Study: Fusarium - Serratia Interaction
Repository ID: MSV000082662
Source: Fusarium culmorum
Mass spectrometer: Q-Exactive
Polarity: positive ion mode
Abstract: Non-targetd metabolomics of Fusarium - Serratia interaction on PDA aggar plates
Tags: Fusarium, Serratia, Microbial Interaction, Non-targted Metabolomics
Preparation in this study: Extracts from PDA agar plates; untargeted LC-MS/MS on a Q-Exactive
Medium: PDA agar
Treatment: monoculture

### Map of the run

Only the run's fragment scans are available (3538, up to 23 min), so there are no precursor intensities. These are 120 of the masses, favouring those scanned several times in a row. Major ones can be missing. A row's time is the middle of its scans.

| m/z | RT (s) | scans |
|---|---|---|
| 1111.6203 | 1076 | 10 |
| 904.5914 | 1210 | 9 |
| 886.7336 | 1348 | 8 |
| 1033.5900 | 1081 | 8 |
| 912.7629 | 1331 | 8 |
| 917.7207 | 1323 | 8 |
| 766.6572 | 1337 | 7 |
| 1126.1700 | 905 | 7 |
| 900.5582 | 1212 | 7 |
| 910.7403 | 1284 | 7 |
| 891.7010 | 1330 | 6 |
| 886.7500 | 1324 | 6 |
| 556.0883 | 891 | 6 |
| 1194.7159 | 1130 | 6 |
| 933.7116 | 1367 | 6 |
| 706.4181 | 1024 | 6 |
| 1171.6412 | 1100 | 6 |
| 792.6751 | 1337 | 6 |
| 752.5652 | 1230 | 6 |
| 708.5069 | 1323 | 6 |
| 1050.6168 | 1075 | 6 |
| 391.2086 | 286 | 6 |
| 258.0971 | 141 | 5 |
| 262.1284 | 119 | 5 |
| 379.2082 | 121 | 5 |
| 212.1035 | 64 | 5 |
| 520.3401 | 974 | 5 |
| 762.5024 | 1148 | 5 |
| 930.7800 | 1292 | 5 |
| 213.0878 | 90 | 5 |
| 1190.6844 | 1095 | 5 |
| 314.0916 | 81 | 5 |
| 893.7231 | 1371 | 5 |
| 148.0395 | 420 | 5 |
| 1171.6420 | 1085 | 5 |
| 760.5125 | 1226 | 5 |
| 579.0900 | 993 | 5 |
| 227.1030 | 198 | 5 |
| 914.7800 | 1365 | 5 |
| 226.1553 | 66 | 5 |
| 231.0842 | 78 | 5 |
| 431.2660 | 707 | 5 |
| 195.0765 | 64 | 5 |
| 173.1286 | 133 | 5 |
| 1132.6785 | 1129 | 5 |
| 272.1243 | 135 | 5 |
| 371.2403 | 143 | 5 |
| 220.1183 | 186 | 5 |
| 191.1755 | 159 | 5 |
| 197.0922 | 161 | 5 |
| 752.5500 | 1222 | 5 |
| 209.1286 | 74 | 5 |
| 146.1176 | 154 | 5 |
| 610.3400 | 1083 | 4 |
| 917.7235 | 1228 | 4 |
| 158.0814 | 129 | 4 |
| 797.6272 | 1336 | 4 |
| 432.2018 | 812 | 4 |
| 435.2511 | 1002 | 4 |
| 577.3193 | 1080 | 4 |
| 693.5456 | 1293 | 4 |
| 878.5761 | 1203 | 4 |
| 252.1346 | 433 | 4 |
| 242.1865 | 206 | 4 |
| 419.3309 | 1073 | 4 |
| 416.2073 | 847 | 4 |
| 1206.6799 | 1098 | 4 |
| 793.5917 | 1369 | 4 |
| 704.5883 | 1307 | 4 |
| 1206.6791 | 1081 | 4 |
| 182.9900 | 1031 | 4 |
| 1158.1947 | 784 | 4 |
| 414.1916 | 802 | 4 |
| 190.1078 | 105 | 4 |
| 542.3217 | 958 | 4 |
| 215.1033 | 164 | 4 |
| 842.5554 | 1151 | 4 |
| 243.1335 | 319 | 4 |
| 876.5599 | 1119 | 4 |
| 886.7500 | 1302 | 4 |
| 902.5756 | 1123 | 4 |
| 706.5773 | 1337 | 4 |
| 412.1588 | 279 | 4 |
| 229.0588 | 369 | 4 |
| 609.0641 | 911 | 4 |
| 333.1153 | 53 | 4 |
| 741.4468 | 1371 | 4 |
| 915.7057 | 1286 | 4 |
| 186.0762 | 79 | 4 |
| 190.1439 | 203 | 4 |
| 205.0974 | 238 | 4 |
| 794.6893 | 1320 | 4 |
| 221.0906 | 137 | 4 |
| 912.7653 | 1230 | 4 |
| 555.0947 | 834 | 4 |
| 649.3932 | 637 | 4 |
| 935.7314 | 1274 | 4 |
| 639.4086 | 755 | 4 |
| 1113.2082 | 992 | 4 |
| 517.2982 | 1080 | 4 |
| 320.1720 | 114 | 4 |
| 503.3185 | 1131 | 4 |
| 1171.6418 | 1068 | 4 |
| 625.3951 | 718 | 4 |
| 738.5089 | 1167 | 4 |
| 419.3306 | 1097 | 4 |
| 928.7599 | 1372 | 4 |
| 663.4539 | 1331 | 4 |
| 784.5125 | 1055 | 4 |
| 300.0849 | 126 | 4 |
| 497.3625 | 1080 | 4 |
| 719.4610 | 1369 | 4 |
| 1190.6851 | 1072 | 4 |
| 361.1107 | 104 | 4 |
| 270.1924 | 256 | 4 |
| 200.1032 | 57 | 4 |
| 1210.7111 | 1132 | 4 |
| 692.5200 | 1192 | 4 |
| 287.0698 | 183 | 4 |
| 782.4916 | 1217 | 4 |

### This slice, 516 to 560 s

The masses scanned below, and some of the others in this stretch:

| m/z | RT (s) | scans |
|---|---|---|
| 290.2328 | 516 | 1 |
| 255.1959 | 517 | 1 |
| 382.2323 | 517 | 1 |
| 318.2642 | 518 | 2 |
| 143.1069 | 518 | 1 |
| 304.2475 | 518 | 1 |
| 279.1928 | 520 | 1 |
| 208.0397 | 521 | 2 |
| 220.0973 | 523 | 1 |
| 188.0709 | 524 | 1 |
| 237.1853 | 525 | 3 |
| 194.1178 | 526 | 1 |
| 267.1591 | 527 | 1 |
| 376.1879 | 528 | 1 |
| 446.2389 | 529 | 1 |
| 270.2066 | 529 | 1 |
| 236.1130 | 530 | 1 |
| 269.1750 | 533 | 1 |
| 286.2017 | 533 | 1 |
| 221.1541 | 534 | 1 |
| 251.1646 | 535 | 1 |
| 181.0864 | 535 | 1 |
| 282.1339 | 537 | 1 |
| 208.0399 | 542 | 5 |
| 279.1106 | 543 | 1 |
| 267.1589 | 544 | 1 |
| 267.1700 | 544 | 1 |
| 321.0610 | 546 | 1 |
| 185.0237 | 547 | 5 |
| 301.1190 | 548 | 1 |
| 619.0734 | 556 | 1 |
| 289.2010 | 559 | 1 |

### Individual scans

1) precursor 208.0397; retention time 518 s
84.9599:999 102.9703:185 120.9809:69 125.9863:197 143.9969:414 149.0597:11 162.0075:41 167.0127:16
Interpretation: Reads as calcium adduct ion (CaC7H10N3O2+). Estimated probability 0.80.

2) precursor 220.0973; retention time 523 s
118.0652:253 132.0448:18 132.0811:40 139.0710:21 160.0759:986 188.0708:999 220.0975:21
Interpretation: The ion is C12H14NO3+. Estimated probability 1.00.
Assigned peaks: 220.0975 precursor; 188.0708 C11H10NO2+; 160.0759 C10H10NO+; 132.0811 C9H10N+; 118.0652 C8H8N+

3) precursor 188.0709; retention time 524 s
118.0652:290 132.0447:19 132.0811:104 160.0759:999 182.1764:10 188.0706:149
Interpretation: The ion is C11H10NO2+. Estimated probability 1.00.
Assigned peaks: 188.0706 precursor; 160.0759 C10H10NO+; 132.0811 C9H10N+; 118.0652 C8H8N+

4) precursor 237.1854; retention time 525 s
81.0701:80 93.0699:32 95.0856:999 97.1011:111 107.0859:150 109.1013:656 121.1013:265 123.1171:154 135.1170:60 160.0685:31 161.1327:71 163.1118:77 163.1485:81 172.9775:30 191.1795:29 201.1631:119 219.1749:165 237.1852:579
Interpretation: The ion is C15H25O2+. Estimated probability 1.00.
Assigned peaks: 237.1852 precursor; 219.1749 C15H23O+; 201.1631 C15H21+; 163.1485 C12H19+; 163.1118 C11H15O+; 161.1327 C12H17+; 135.1170 C10H15+; 123.1171 C9H15+; 121.1013 C9H13+; 109.1013 C8H13+; 107.0859 C8H11+; 97.1011 C7H13+; 95.0856 C7H11+; 81.0701 C6H9+

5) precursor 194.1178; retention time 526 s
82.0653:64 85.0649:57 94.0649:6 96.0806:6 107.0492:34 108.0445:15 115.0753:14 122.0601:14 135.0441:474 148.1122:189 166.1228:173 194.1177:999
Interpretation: Ion C11H16NO2+, likely [M+H]+ of C11H15NO2; structure open. Estimated probability 0.93.
Chance of each structure for C11H15NO2 [M+H]+: 2-phenyl-2-(propylamino)acetic acid, CCCNC(C(=O)O)c1ccccc1 0.27; something else 0.73
Assigned peaks: 194.1177 precursor; 166.1228 C10H16NO+; 148.1122 C10H14N+; 135.0441 C8H7O2+; 107.0492 C7H7O+; 85.0649 C5H9O+; 82.0653 C5H8N+

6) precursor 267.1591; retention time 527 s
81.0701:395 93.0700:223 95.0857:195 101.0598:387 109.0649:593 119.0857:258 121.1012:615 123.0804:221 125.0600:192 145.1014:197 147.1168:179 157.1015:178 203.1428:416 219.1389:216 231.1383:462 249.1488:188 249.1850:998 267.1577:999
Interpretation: The ion is C15H23O4+. Estimated probability 1.00.
Chance of each structure for C15H22O4 [M+H]+: Verrucarol, CC1=CC2OC3CC(O)C(C)(C2(CO)CC1)C31CO1 0.05; Neosporol, CC12CCC3(CO1)C1(C2)OC2CCC3(C)C2(CO)O1 0.04; Sporol, CC12CCC3(CO1)C1(C2)OC2CC(CO)(O1)C3(C)C2 0.03; something else 0.88
Assigned peaks: 267.1577 precursor; 249.1488 C15H21O3+; 231.1383 C15H19O2+; 219.1389 C14H19O2+; 203.1428 C14H19O+; 157.1015 C12H13+; 147.1168 C11H15+; 145.1014 C11H13+; 125.0600 C7H9O2+; 123.0804 C8H11O+; 121.1012 C9H13+; 119.0857 C9H11+; 109.0649 C7H9O+; 101.0598 C5H9O2+; 95.0857 C7H11+; 93.0700 C7H9+; 81.0701 C6H9+

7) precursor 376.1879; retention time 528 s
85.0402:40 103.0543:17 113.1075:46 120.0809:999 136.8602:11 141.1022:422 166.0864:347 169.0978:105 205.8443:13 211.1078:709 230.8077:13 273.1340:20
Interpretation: Ion C19H26N3O5+, likely [M+H]+ of C19H25N3O5; structure open. Estimated probability 0.98.
Chance of each structure for C19H25N3O5 [M+H]+: CC(C)CC1NC(=O)C(CC(=O)NC(Cc2ccccc2)C(=O)O)NC1=O (in silico) 0.22; something else 0.78
Assigned peaks: 211.1078 C10H15N2O3+; 169.0978 C8H13N2O2+; 166.0864 C9H12NO2+; 141.1022 C7H13N2O+; 120.0809 C8H10N+; 113.1075 C6H13N2+; 85.0402 C3H5N2O+

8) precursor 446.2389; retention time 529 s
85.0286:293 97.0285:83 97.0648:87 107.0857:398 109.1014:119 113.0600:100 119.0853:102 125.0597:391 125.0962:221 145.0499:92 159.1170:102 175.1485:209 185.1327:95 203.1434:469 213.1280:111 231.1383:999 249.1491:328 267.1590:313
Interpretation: Ion C21H36NO9+, likely [M+NH4]+ of C21H32O9; structure open. Estimated probability 0.98.
Assigned peaks: 267.1590 C15H23O4+; 249.1491 C15H21O3+; 231.1383 C15H19O2+; 213.1280 C15H17O+; 203.1434 C14H19O+; 185.1327 C14H17+; 175.1485 C13H19+; 159.1170 C12H15+; 145.0499 C6H9O4+; 125.0962 C8H13O+; 125.0597 C7H9O2+; 119.0853 C9H11+; 113.0600 C6H9O2+; 109.1014 C8H13+; 107.0857 C8H11+; 97.0648 C6H9O+; 97.0285 C5H5O2+; 85.0286 C4H5O2+

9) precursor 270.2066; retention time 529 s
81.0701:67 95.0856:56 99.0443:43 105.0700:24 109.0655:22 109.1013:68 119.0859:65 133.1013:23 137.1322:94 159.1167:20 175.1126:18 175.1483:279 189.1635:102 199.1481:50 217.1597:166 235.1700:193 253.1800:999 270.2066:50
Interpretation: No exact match. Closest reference: 5-(1,2,4a,5-tetramethyl-7-oxo-3,4,8,8a-tetrahydro-2H-naphthalen-1-yl)-3-methylpentanoic acid, CC1=CC(=O)CC2C1(C)CCC(C)C2(C)CCC(C)CC(=O)O ([M+NH4]+ 338.2690), shifted by -68.0626 (-C5H8). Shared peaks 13, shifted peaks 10. Ion C15H28NO3+, neutral C15H24O3. The link is tentative.
Assigned peaks: 270.2066 precursor; 253.1800 C15H25O3+; 235.1700 C15H23O2+; 217.1597 C15H21O+; 189.1635 C14H21+; 175.1483 C13H19+; 175.1126 C12H15O+; 159.1167 C12H15+; 133.1013 C10H13+; 119.0859 C9H11+; 109.1013 C8H13+; 109.0655 C7H9O+; 105.0700 C8H9+; 95.0856 C7H11+; 81.0701 C6H9+

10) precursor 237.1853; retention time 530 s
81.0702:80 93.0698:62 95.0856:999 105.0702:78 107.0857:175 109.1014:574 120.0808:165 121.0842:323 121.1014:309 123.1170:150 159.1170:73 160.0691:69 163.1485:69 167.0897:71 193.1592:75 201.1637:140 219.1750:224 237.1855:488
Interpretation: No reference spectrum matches. Formula: undetermined. Losses from the precursor: H2O to 219.1750, 2 H2O to 201.1637. Fragments with one fitting formula: 163.1485 C12H19+, 123.1170 C9H15+, 121.1014 C9H13+, 109.1014 C8H13+, 107.0857 C8H11+, 105.0702 C8H9+, 95.0856 C7H11+, 93.0698 C7H9+, 81.0702 C6H9+.

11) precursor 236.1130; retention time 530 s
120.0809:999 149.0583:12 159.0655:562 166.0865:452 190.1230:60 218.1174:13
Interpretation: The ion is C9H18NO6+. Estimated probability 0.98.
Assigned peaks: 159.0655 C7H11O4+

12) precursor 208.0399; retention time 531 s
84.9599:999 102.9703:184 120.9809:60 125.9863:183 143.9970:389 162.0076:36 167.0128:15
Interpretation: Reads as calcium adduct ion (CaC7H10N3O2+). Estimated probability 0.80.

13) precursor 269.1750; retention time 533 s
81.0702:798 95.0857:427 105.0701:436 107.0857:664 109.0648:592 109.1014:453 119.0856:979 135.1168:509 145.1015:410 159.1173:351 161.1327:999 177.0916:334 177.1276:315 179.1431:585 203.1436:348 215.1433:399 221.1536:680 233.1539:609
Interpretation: The ion is C15H25O4+. Estimated probability 1.00.
Assigned peaks: 233.1539 C15H21O2+; 221.1536 C14H21O2+; 215.1433 C15H19O+; 203.1436 C14H19O+; 179.1431 C12H19O+; 177.1276 C12H17O+; 161.1327 C12H17+; 159.1173 C12H15+; 145.1015 C11H13+; 135.1168 C10H15+; 119.0856 C9H11+; 109.1014 C8H13+; 109.0648 C7H9O+; 107.0857 C8H11+; 105.0701 C8H9+; 95.0857 C7H11+; 81.0702 C6H9+

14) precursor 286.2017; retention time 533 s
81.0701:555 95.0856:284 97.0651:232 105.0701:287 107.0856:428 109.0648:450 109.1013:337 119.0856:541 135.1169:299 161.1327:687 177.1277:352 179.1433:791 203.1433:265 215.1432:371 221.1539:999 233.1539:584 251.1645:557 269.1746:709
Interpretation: Ion C15H28NO4+, likely [M+NH4]+ of C15H24O4; structure open. Estimated probability 0.99.
Assigned peaks: 269.1746 C15H25O4+; 251.1645 C15H23O3+; 233.1539 C15H21O2+; 221.1539 C14H21O2+; 215.1432 C15H19O+; 203.1433 C14H19O+; 179.1433 C12H19O+; 177.1277 C12H17O+; 161.1327 C12H17+; 135.1169 C10H15+; 119.0856 C9H11+; 109.1013 C8H13+; 109.0648 C7H9O+; 107.0856 C8H11+; 105.0701 C8H9+; 97.0651 C6H9O+; 95.0856 C7H11+; 81.0701 C6H9+

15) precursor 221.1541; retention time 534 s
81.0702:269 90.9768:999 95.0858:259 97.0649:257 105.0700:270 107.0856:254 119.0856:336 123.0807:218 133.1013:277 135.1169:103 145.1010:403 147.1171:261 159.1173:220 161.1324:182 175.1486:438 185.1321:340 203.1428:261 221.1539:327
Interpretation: The ion is C14H21O2+. Estimated probability 1.00.
Assigned peaks: 221.1539 precursor; 203.1428 C14H19O+; 185.1321 C14H17+; 175.1486 C13H19+; 161.1324 C12H17+; 159.1173 C12H15+; 147.1171 C11H15+; 145.1010 C11H13+; 135.1169 C10H15+; 133.1013 C10H13+; 123.0807 C8H11O+; 119.0856 C9H11+; 107.0856 C8H11+; 105.0700 C8H9+; 97.0649 C6H9O+; 95.0858 C7H11+; 81.0702 C6H9+

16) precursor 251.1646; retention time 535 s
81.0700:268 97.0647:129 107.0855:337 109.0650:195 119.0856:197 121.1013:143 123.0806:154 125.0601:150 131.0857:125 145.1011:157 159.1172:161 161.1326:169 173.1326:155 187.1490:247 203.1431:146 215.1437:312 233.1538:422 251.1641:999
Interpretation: The ion is C15H23O3+. Estimated probability 1.00.
Assigned peaks: 251.1641 precursor; 233.1538 C15H21O2+; 215.1437 C15H19O+; 203.1431 C14H19O+; 187.1490 C14H19+; 173.1326 C13H17+; 161.1326 C12H17+; 159.1172 C12H15+; 145.1011 C11H13+; 131.0857 C10H11+; 125.0601 C7H9O2+; 123.0806 C8H11O+; 121.1013 C9H13+; 119.0856 C9H11+; 109.0650 C7H9O+; 107.0855 C8H11+; 97.0647 C6H9O+; 81.0700 C6H9+

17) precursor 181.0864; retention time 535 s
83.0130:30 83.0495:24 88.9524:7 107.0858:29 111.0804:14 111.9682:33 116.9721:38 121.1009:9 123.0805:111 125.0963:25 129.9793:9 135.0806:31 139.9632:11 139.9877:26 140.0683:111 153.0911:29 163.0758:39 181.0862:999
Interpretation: The ion is C10H13O3+. Estimated probability 0.99.
Chance of each structure for C10H12O3 [M+H]+: 6-methyl-2-oxaspiro[4.5]dec-6-ene-1,8-dione, CC1=CC(=O)CCC12CCOC2=O 0.13; CC1(C)C2CC1C1OC1(C=O)C2=O 0.05; 3,4,7-trimethyl-1,3-dihydrofuro[3,4-c]pyran-6-one, Cc1oc(=O)c(C)c2c1C(C)OC2 0.04; something else 0.78
Assigned peaks: 181.0862 precursor; 163.0758 C10H11O2+; 153.0911 C9H13O2+; 135.0806 C9H11O+; 125.0963 C8H13O+; 123.0805 C8H11O+; 111.0804 C7H11O+; 107.0858 C8H11+; 83.0495 C5H7O+; 83.0130 C4H3O2+

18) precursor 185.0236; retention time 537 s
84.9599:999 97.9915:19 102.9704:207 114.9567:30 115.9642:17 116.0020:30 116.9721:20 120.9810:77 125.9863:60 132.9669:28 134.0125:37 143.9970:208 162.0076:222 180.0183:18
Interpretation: Reads as calcium adduct ion (CaC5H9N2O3+). Estimated probability 0.93.

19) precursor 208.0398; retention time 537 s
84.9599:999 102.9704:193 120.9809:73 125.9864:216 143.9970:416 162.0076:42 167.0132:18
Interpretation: Reads as calcium adduct ion (CaC7H10N3O2+). Estimated probability 0.80.

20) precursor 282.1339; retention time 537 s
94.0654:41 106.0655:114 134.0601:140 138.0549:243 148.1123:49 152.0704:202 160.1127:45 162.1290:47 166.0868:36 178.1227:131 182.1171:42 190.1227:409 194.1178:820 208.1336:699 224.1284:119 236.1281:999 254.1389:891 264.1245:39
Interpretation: Ion C14H20NO5+, likely [M+H]+ of C14H19NO5; structure open. Estimated probability 0.97.
Assigned peaks: 254.1389 C13H20NO4+; 236.1281 C13H18NO3+; 224.1284 C12H18NO3+; 208.1336 C12H18NO2+; 194.1178 C11H16NO2+; 190.1227 C12H16NO+; 182.1171 C10H16NO2+; 178.1227 C11H16NO+; 160.1127 C11H14N+; 152.0704 C8H10NO2+; 148.1123 C10H14N+; 138.0549 C7H8NO2+; 134.0601 C8H8NO+; 106.0655 C7H8N+; 94.0654 C6H8N+

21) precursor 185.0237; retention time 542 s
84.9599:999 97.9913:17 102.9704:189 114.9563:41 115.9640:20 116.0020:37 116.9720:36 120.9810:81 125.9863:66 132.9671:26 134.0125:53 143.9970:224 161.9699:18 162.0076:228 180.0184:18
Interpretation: Reads as calcium adduct ion (CaC5H9N2O3+). Estimated probability 0.93.

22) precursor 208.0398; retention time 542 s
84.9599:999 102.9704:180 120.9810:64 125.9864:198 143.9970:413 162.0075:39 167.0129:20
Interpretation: Reads as calcium adduct ion (CaC7H10N3O2+). Estimated probability 0.80.

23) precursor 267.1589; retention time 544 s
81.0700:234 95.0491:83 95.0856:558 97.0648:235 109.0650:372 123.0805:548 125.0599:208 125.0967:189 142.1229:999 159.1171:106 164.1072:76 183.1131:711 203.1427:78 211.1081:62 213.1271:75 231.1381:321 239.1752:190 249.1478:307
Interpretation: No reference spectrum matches. Formula: undetermined. Losses from the precursor: H2O to 249.1478, 2 H2O to 231.1381. Fragments with one fitting formula: 159.1171 C12H15+, 142.1229 C8H16NO+, 125.0967 C8H13O+, 125.0599 C7H9O2+, 109.0650 C7H9O+, 95.0856 C7H11+, 81.0700 C6H9+.

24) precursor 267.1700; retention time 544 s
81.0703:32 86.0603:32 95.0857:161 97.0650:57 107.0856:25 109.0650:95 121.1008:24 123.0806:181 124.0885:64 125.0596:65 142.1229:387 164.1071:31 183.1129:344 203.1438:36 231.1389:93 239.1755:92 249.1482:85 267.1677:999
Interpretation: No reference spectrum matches. Formula candidates: C14H23N2O3+, score 0.38. Losses from the precursor: CO to 239.1755. Fragments with one fitting formula: 142.1229 C8H16NO+, 123.0806 C8H11O+, 121.1008 C9H13+, 109.0650 C7H9O+, 107.0856 C8H11+, 97.0650 C6H9O+, 95.0857 C7H11+, 86.0603 C4H8NO+, 81.0703 C6H9+.

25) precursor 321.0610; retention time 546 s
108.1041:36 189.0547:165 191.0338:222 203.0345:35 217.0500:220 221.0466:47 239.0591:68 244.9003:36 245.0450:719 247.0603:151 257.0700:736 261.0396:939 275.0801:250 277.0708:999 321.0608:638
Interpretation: Tentative composition C15H13O8+. Estimated probability 0.78.
Assigned peaks: 321.0608 precursor; 277.0708 C14H13O6+; 261.0396 C13H9O6+; 247.0603 C13H11O5+; 245.0450 C13H9O5+; 217.0500 C12H9O4+; 191.0338 C10H7O4+; 189.0547 C11H9O3+

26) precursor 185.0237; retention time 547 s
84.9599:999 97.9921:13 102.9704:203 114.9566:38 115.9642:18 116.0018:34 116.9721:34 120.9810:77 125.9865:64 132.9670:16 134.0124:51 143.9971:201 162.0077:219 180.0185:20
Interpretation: Reads as calcium adduct ion (CaC5H9N2O3+). Estimated probability 0.93.

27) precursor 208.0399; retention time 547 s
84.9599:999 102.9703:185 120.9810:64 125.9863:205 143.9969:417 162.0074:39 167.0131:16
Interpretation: Reads as calcium adduct ion (CaC7H10N3O2+). Estimated probability 0.80.

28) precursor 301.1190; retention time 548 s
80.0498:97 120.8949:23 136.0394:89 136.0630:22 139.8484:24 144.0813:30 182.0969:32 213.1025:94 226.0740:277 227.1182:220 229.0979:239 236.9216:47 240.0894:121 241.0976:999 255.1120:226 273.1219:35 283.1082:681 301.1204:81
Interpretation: Ion C16H17N2O4+, likely [M+H]+ of C16H16N2O4; structure open. Estimated probability 0.90.
Chance of each structure for C16H16N2O4 [M+H]+: C=CC1=C(C)C(=CC2=NC(=O)C(CCC(=O)O)=C2C)NC1=O 0.16; something else 0.84
Assigned peaks: 301.1204 precursor; 283.1082 C16H15N2O3+; 255.1120 C15H15N2O2+; 241.0976 C14H13N2O2+; 240.0894 C14H12N2O2+•; 229.0979 C13H13N2O2+; 227.1182 C14H15N2O+; 226.0740 C13H10N2O2+•; 213.1025 C13H13N2O+; 136.0394 C7H6NO2+; 80.0498 C5H6N+

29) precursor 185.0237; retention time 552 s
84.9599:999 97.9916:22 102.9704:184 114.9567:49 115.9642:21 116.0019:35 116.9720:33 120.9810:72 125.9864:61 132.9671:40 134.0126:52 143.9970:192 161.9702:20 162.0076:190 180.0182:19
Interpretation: Reads as calcium adduct ion (CaC5H9N2O3+). Estimated probability 0.93.

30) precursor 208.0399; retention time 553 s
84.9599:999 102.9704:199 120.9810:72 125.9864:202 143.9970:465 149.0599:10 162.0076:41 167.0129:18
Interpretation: Reads as calcium adduct ion (CaC7H10N3O2+). Estimated probability 0.80.

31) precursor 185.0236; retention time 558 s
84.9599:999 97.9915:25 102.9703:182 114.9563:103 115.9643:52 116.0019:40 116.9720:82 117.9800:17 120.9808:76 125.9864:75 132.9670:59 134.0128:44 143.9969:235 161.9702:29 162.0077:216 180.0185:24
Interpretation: Reads as calcium adduct ion (CaC5H9N2O3+). Estimated probability 0.93.

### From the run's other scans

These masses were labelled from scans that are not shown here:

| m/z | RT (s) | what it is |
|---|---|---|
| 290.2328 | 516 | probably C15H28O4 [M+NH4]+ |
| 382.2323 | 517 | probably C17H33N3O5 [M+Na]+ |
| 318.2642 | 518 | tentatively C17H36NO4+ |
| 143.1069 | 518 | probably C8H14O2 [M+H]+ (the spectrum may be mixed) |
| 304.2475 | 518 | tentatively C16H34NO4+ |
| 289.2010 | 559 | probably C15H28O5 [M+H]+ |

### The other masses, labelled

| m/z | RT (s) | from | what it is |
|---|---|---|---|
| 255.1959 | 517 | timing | probably [M+H-H2O]+ of the molecule that gives 290.2328 (C15H28O4) |
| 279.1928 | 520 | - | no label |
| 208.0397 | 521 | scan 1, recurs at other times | probably a calcium adduct ion (perhaps background, or a peak's tail) |
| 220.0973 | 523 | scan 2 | C12H14NO3+ |
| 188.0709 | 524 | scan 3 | C11H10NO2+ |
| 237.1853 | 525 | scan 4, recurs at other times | C15H25O2+ (perhaps background, or a peak's tail) |
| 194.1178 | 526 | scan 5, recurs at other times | probably C11H15NO2 [M+H]+ (perhaps background, or a peak's tail) |
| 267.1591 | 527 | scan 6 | C15H23O4+ |
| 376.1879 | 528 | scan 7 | probably C19H25N3O5 [M+H]+ |
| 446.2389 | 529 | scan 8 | probably C21H32O9 [M+NH4]+ |
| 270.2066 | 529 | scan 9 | probably C15H24O3 [M+NH4]+ |
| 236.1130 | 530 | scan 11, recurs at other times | C9H18NO6+ (perhaps background, or a peak's tail) |
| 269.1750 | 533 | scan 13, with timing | probably [M+H]+ of the molecule that gives 286.2017 (C15H24O4) |
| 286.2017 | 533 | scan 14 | probably C15H24O4 [M+NH4]+ |
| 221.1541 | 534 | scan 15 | C14H21O2+ |
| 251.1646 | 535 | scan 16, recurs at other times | C15H23O3+ (perhaps background, or a peak's tail) |
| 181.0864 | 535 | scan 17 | C10H13O3+ |
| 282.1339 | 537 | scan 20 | probably C14H19NO5 [M+H]+ |
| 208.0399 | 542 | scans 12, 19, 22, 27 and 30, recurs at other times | probably a calcium adduct ion (perhaps background, or a peak's tail) |
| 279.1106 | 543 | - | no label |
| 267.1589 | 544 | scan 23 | no label |
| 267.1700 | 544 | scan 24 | no label |
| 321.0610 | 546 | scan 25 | tentatively C15H13O8+ |
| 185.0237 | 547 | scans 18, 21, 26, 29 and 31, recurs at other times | probably a calcium adduct ion (perhaps background, or a peak's tail) |
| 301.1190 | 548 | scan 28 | probably C16H16N2O4 [M+H]+ |
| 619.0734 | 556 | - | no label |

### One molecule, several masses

- At 516 s, 2 masses probably come from one molecule, C15H28O4: 290.2328 [M+NH4]+ and 255.1959 [M+H-H2O]+.
- At 533 s, 2 masses probably come from one molecule, C15H24O4: 286.2017 [M+NH4]+ and 269.1750 [M+H]+.